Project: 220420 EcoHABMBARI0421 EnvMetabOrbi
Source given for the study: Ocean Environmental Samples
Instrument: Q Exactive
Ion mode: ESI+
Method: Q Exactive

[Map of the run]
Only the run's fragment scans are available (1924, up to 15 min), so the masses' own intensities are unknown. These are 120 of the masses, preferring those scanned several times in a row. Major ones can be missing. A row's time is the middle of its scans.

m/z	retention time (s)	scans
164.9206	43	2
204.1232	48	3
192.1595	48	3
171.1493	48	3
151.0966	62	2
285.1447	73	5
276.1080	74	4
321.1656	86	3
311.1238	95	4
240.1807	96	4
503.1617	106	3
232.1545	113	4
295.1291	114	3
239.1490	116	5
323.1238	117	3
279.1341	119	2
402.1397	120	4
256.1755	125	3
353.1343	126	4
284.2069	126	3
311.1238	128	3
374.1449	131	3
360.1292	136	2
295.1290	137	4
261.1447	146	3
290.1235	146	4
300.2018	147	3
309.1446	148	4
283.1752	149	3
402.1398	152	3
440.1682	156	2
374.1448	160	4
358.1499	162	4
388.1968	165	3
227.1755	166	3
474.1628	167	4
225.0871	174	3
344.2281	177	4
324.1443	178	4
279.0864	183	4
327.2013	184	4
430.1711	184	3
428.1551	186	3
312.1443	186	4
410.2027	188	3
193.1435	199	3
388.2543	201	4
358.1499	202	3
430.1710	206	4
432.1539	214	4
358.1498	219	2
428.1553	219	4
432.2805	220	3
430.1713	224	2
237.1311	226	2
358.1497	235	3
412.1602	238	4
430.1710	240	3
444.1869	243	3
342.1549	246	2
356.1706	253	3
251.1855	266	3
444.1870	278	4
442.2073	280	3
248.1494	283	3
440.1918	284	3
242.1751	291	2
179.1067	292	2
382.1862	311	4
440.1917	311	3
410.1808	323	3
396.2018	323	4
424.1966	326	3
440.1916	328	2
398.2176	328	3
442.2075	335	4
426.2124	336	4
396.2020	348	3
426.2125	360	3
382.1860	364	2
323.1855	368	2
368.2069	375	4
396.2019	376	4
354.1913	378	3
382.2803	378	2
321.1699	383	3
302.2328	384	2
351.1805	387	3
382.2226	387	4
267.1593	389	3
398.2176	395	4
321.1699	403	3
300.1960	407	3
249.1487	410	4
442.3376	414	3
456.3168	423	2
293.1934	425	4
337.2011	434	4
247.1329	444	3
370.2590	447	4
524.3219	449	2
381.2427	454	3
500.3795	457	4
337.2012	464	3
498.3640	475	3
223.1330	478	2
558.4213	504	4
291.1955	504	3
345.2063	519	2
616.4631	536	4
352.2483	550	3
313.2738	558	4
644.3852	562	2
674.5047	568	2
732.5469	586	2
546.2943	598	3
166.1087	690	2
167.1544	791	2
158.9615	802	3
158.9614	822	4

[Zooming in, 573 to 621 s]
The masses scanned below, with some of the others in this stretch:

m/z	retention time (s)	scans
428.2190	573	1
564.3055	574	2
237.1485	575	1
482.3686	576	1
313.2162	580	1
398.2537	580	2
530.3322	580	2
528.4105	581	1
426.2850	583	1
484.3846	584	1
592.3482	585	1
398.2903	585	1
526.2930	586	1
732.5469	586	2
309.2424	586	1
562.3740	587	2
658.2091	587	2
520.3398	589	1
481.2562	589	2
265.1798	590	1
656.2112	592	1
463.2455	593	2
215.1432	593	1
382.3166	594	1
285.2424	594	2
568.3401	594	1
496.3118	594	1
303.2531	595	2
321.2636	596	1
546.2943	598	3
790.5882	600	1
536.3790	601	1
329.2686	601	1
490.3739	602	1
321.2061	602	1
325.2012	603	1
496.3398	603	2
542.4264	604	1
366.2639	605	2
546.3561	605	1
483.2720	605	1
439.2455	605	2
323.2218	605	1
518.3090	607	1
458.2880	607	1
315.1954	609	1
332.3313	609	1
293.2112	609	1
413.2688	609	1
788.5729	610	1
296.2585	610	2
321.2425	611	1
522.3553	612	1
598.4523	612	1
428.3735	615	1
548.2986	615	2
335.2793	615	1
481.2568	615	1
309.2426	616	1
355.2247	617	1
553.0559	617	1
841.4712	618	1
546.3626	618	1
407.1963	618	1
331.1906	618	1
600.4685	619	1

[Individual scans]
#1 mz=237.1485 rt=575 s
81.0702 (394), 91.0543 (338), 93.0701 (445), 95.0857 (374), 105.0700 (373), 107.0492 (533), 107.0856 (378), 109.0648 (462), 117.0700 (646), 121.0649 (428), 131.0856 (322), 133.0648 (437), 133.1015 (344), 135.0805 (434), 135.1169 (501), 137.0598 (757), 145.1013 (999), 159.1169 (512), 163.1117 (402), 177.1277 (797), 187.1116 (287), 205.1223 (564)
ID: Level 3: related to the [M+H]+ ion of Methyl jasmonate, CCC=CCC1C(=O)CCC1CC(=O)OC, with +C (+12.0000 Da). Formula C14H20O3, [M+H]+. The formula is firmer than the structure.

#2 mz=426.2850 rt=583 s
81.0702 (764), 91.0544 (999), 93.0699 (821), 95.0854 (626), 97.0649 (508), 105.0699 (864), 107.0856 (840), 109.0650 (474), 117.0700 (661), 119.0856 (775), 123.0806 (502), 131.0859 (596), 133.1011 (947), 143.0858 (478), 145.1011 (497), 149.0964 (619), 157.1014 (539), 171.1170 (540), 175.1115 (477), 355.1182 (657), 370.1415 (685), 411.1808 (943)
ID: Composition C23H40NO6+; not identified further.

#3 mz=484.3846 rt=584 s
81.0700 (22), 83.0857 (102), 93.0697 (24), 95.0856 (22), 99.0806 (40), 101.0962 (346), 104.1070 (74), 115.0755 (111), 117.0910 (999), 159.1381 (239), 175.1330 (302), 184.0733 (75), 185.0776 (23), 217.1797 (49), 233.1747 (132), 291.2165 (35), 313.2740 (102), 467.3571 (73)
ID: Likely formula C24H50O8 ([M+NH4]+, ion C24H54NO8+). Likely class: Organooxygen compounds.
Chance of each structure for C24H50O8 [M+NH4]+:
- 20% CCCOC(C)COC(C)COC(C)COC(C)COC(C)COC(C)COC(C)CO
- 14% CC(O)COC(C)COC(C)COC(C)COC(C)COC(C)COC(C)COC(C)C (in silico)
- 66% something else

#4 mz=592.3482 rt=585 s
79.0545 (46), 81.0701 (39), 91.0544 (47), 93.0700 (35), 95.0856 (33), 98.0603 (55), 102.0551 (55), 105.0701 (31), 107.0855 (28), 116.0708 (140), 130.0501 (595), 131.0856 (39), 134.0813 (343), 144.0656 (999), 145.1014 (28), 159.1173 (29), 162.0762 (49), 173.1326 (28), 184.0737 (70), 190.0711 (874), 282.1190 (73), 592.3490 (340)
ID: Formula only (level 4): ion C32H50NO9+; adduct uncertain.

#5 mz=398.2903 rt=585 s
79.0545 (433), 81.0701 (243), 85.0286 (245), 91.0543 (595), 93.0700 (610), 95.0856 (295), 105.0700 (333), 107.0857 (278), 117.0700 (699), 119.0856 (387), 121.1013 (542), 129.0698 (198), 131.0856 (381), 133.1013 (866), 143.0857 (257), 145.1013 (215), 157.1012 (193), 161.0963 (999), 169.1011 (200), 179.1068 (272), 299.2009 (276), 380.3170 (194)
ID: Likely formula C22H36O5 ([M+NH4]+, ion C22H40NO5+).

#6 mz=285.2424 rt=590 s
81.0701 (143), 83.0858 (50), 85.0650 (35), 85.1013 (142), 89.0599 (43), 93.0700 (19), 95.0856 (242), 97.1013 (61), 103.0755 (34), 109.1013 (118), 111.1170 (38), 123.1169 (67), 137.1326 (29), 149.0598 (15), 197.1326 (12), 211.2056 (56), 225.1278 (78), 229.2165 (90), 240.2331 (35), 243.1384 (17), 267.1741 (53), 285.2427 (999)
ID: Composition C17H33O3+; not identified further.

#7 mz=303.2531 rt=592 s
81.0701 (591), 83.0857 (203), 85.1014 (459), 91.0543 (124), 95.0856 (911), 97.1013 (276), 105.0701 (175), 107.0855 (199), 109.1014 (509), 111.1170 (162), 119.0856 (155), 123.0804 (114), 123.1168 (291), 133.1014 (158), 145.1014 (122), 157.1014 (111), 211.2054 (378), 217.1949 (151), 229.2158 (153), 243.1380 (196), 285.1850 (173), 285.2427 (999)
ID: Mass differences fit H2O to 285.2427. Tentatively the lipid MG 14:0 (C17H34O4, [M+H]+).

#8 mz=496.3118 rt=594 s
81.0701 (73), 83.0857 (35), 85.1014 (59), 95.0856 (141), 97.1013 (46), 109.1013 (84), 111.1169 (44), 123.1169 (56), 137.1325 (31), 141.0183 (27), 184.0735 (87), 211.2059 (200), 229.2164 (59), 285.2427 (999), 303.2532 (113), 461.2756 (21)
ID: Likely formula C23H42O10 ([M+NH4]+, ion C23H46NO10+).

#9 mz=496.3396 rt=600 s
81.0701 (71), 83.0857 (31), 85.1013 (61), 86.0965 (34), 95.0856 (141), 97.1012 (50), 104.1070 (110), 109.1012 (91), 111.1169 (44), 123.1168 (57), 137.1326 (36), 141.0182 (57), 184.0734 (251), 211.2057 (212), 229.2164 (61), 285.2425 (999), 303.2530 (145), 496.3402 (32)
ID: Composition C24H51NO7P+; not identified further.

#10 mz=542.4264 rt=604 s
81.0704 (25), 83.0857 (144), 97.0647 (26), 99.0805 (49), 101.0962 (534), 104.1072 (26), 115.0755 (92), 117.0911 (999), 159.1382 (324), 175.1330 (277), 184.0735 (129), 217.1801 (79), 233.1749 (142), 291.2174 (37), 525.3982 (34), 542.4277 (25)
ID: Likely formula C27H56O9 ([M+NH4]+, ion C27H60NO9+).
Chance of each structure for C27H56O9 [M+NH4]+:
- 17% CCCOC(C)COC(C)COC(C)COC(C)COC(C)COC(C)COC(C)COC(C)CO
- 10% CC(O)COC(C)COC(C)COC(C)COC(C)COC(C)COC(C)COC(C)COC(C)C (in silico)
- 73% something else

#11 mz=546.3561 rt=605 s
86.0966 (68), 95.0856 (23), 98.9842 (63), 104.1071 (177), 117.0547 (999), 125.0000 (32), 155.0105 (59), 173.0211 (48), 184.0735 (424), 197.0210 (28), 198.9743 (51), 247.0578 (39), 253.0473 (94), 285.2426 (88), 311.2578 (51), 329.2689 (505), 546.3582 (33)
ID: Lipid: LPC 20:3 (C28H52NO7P, [M+H]+).

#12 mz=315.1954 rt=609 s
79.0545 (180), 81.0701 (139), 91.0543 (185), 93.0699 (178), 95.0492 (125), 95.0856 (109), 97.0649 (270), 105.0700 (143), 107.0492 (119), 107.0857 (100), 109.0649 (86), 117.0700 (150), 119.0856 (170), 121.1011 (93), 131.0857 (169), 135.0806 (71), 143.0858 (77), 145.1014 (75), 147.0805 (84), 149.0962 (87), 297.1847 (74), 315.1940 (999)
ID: Composition C20H27O3+; not identified further.

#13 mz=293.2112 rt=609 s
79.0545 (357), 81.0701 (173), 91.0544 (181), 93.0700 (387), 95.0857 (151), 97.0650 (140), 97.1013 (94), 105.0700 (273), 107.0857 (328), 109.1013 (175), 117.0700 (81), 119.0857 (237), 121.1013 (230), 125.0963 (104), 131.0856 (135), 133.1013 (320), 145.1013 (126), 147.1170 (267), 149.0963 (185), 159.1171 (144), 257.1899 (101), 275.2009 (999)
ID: Composition C18H29O3+; not identified further.

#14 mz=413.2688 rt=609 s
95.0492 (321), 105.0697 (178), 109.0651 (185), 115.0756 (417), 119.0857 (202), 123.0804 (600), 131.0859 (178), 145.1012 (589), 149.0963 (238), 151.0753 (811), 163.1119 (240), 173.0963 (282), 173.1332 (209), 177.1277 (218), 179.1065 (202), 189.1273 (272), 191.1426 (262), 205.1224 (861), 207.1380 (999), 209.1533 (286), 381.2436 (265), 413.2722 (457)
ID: Composition C26H37O4+; not identified further.

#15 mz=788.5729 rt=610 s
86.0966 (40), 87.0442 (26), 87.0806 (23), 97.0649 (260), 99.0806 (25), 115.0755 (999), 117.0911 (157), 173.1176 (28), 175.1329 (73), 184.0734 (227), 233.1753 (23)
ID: Best ion formula, uncertain: C39H82NO14+.
Chance of each structure for C39H78O14 [M+NH4]+:
- 16% CC(O)COC(C)COC(C)COC(C)COC(C)COC(C)COC(C)COC(C)COC(C)COC(C)COC(C)COC(C)COCC1CO1 (in silico)
- 84% something else

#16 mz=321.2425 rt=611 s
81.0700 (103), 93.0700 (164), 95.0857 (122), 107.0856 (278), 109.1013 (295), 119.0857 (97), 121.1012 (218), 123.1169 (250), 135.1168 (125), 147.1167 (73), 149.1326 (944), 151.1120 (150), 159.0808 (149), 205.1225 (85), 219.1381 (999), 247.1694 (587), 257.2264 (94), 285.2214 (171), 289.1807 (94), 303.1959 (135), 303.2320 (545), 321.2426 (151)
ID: Composition C20H33O3+; not identified further.

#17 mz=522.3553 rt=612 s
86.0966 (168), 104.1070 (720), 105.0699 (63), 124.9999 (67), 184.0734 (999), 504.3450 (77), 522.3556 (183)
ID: [M+H]+ of LPC 18:1, C26H52NO7P (rule-based lipid annotation).

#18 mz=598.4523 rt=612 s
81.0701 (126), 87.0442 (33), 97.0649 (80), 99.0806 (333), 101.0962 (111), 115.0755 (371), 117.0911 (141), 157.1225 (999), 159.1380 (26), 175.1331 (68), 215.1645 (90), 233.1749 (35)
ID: Likely formula C30H60O10 ([M+NH4]+, ion C30H64NO10+).
Chance of each structure for C30H60O10 [M+NH4]+:
- 16% C=CCOCC(C)OCC(C)OCC(C)OCC(C)OCC(C)OCC(C)OCC(C)OCC(C)OCC(C)O (in silico)
- 4% C=CCOC(C)COC(C)COC(C)COC(C)COC(C)COC(C)COC(C)COC(C)COC(C)CO (in silico)
- 3% 1,5,9,13,17,21,25,29,33,37-decaoxacyclotetracontane, C1COCCCOCCCOCCCOCCCOCCCOCCCOCCCOCCCOCCCOC1
- 77% something else

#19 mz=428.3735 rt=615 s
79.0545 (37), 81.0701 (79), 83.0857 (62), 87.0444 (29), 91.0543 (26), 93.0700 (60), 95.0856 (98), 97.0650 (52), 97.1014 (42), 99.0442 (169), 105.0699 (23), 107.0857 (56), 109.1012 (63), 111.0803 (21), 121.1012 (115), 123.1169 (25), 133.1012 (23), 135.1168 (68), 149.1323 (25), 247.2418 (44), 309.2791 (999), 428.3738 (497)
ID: Composition C25H50NO4+; not identified further.

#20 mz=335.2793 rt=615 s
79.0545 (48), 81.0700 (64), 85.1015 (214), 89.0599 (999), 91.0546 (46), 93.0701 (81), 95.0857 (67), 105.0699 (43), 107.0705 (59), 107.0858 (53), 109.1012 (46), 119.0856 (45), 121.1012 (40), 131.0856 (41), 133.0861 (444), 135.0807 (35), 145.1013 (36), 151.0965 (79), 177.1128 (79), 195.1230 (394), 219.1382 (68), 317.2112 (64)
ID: Likely formula C18H38O5 ([M+H]+, ion C18H39O5+). Likely class: Organooxygen compounds.

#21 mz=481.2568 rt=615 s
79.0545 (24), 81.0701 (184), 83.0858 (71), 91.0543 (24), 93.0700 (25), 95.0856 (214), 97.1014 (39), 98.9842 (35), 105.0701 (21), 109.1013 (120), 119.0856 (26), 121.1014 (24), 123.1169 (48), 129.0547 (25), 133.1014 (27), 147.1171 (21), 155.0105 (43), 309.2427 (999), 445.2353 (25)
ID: Lipid LPG 16:2 (C22H41O9P, [M+H]+); chains and positions are not fixed.

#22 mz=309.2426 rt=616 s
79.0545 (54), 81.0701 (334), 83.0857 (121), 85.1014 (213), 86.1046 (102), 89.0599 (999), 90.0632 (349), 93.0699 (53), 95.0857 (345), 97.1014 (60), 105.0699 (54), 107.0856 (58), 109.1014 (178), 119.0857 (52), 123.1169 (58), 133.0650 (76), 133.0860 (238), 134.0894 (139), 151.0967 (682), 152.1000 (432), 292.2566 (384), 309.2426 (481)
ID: Composition C19H33O3+; not identified further.

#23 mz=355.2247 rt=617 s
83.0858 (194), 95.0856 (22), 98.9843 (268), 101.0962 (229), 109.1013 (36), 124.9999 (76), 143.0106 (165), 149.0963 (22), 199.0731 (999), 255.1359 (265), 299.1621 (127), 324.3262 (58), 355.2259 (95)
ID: Likely formula C16H35O6P ([M+H]+, ion C16H36O6P+).
Chance of each structure for C16H35O6P [M+H]+:
- 22% CCCCOCCOP(=O)(OCCCC)OCCOCCCC (in silico)
- 78% something else

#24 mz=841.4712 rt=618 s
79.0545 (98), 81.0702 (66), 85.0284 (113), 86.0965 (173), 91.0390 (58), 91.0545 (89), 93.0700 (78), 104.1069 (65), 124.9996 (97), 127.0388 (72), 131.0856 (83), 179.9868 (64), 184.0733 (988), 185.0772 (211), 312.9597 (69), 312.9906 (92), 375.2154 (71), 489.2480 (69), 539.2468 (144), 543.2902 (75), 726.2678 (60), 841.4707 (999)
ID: By mass alone: 131.0856 C10H11+, 91.0545 C7H7+, 86.0965 C5H12N+, 85.0284 C4H5O2+, 79.0545 C6H7+.

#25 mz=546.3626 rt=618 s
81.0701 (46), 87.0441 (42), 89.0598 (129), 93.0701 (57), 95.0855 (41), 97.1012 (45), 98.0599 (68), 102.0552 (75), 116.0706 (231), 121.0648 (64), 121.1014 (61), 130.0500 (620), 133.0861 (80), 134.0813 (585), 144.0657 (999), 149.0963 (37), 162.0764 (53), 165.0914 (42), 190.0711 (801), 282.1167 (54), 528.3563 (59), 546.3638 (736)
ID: Best ion formula, uncertain: C28H52NO9+.

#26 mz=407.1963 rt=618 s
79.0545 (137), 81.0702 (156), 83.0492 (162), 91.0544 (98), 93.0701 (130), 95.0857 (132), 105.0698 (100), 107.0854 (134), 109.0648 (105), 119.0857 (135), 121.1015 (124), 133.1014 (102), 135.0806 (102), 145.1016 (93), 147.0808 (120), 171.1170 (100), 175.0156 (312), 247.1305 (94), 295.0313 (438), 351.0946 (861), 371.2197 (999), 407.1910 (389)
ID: Mass differences fit HCl to 371.2197. By mass alone: 119.0857 C9H11+, 107.0854 C8H11+, 83.0492 C5H7O+, 81.0702 C6H9+, 79.0545 C6H7+.

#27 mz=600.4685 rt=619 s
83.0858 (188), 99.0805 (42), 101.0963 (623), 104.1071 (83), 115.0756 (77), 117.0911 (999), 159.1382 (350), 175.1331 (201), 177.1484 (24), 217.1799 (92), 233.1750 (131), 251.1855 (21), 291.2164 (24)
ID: Likely formula C30H62O10 ([M+NH4]+, ion C30H66NO10+).
Chance of each structure for C30H62O10 [M+NH4]+:
- 12% CC(O)COC(C)COC(C)COC(C)COC(C)COC(C)COC(C)COC(C)COC(C)COC(C)C (in silico)
- 88% something else

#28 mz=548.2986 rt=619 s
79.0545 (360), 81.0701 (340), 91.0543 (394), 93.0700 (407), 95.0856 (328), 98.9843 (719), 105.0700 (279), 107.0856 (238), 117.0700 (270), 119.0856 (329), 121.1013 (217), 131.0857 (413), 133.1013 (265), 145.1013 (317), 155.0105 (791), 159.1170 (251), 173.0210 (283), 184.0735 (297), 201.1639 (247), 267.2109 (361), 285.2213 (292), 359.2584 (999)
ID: Composition C26H47NO9P+; not identified further.

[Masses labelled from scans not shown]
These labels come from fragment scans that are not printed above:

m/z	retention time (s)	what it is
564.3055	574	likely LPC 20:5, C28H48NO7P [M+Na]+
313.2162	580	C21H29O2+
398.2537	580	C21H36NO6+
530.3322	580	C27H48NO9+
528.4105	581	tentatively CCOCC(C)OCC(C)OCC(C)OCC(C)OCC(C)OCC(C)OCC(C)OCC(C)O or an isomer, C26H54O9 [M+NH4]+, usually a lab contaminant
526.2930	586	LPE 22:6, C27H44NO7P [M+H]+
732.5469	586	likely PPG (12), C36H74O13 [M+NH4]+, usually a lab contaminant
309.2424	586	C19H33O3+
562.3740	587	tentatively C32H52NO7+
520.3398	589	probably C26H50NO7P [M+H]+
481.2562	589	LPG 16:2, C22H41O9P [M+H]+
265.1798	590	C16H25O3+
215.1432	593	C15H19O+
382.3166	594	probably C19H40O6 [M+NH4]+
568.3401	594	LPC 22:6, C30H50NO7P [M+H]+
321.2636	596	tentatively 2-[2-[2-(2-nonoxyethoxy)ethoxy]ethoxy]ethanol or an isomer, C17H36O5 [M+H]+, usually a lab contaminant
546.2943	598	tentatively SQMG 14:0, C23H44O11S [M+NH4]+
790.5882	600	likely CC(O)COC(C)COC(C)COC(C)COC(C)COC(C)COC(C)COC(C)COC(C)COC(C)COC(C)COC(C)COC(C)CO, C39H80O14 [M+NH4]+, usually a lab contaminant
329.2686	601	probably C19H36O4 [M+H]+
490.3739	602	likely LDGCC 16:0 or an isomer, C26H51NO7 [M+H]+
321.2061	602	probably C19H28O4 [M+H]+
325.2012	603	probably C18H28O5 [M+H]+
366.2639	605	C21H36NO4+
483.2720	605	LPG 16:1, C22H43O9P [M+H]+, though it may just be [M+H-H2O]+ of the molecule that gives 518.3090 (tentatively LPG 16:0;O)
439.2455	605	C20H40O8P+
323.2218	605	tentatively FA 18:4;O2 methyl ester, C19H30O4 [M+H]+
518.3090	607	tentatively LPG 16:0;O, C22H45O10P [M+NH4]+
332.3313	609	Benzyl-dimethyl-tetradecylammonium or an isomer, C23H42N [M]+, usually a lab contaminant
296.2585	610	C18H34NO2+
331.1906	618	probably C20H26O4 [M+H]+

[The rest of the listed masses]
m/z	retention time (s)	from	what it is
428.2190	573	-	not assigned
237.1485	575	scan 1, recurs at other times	probably C14H20O3 [M+H]+ (perhaps background, or a peak's tail)
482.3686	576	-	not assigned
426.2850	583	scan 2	C23H40NO6+
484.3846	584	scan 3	probably C24H50O8 [M+NH4]+
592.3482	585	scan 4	C32H50NO9+
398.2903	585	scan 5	probably C22H36O5 [M+NH4]+
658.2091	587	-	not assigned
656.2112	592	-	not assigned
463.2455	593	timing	probably [M+H-H2O]+ of the molecule that gives 481.2562 (LPG 16:2)
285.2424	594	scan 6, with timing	probably [M+H-H2O]+ of the molecule that gives 303.2531 (tentatively MG 14:0)
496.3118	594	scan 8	probably C23H42O10 [M+NH4]+
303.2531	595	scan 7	tentatively MG 14:0, C17H34O4 [M+H]+
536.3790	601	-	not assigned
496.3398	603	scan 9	C24H51NO7P+
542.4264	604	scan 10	probably C27H56O9 [M+NH4]+
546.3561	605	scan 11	LPC 20:3, C28H52NO7P [M+H]+
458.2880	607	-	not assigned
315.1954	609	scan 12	C20H27O3+
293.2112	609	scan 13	C18H29O3+
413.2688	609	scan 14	C26H37O4+
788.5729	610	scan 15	tentatively C39H82NO14+
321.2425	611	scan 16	C20H33O3+
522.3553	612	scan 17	LPC 18:1, C26H52NO7P [M+H]+
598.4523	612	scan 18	probably C30H60O10 [M+NH4]+
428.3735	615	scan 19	C25H50NO4+
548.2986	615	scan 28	C26H47NO9P+
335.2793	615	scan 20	probably C18H38O5 [M+H]+
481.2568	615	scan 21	LPG 16:2, C22H41O9P [M+H]+
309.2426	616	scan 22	C19H33O3+
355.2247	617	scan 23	probably C16H35O6P [M+H]+
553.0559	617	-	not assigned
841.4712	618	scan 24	not assigned
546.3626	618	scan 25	tentatively C28H52NO9+
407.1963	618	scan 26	not assigned
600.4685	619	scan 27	probably C30H62O10 [M+NH4]+

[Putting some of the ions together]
- At 589 s, 2 masses probably come from one molecule, LPG 16:2 (C22H41O9P): 481.2562 [M+H]+ and 463.2455 [M+H-H2O]+.
- At 595 s, 2 masses probably come from one molecule, tentatively MG 14:0 (C17H34O4): 303.2531 [M+H]+ and 285.2424 [M+H-H2O]+.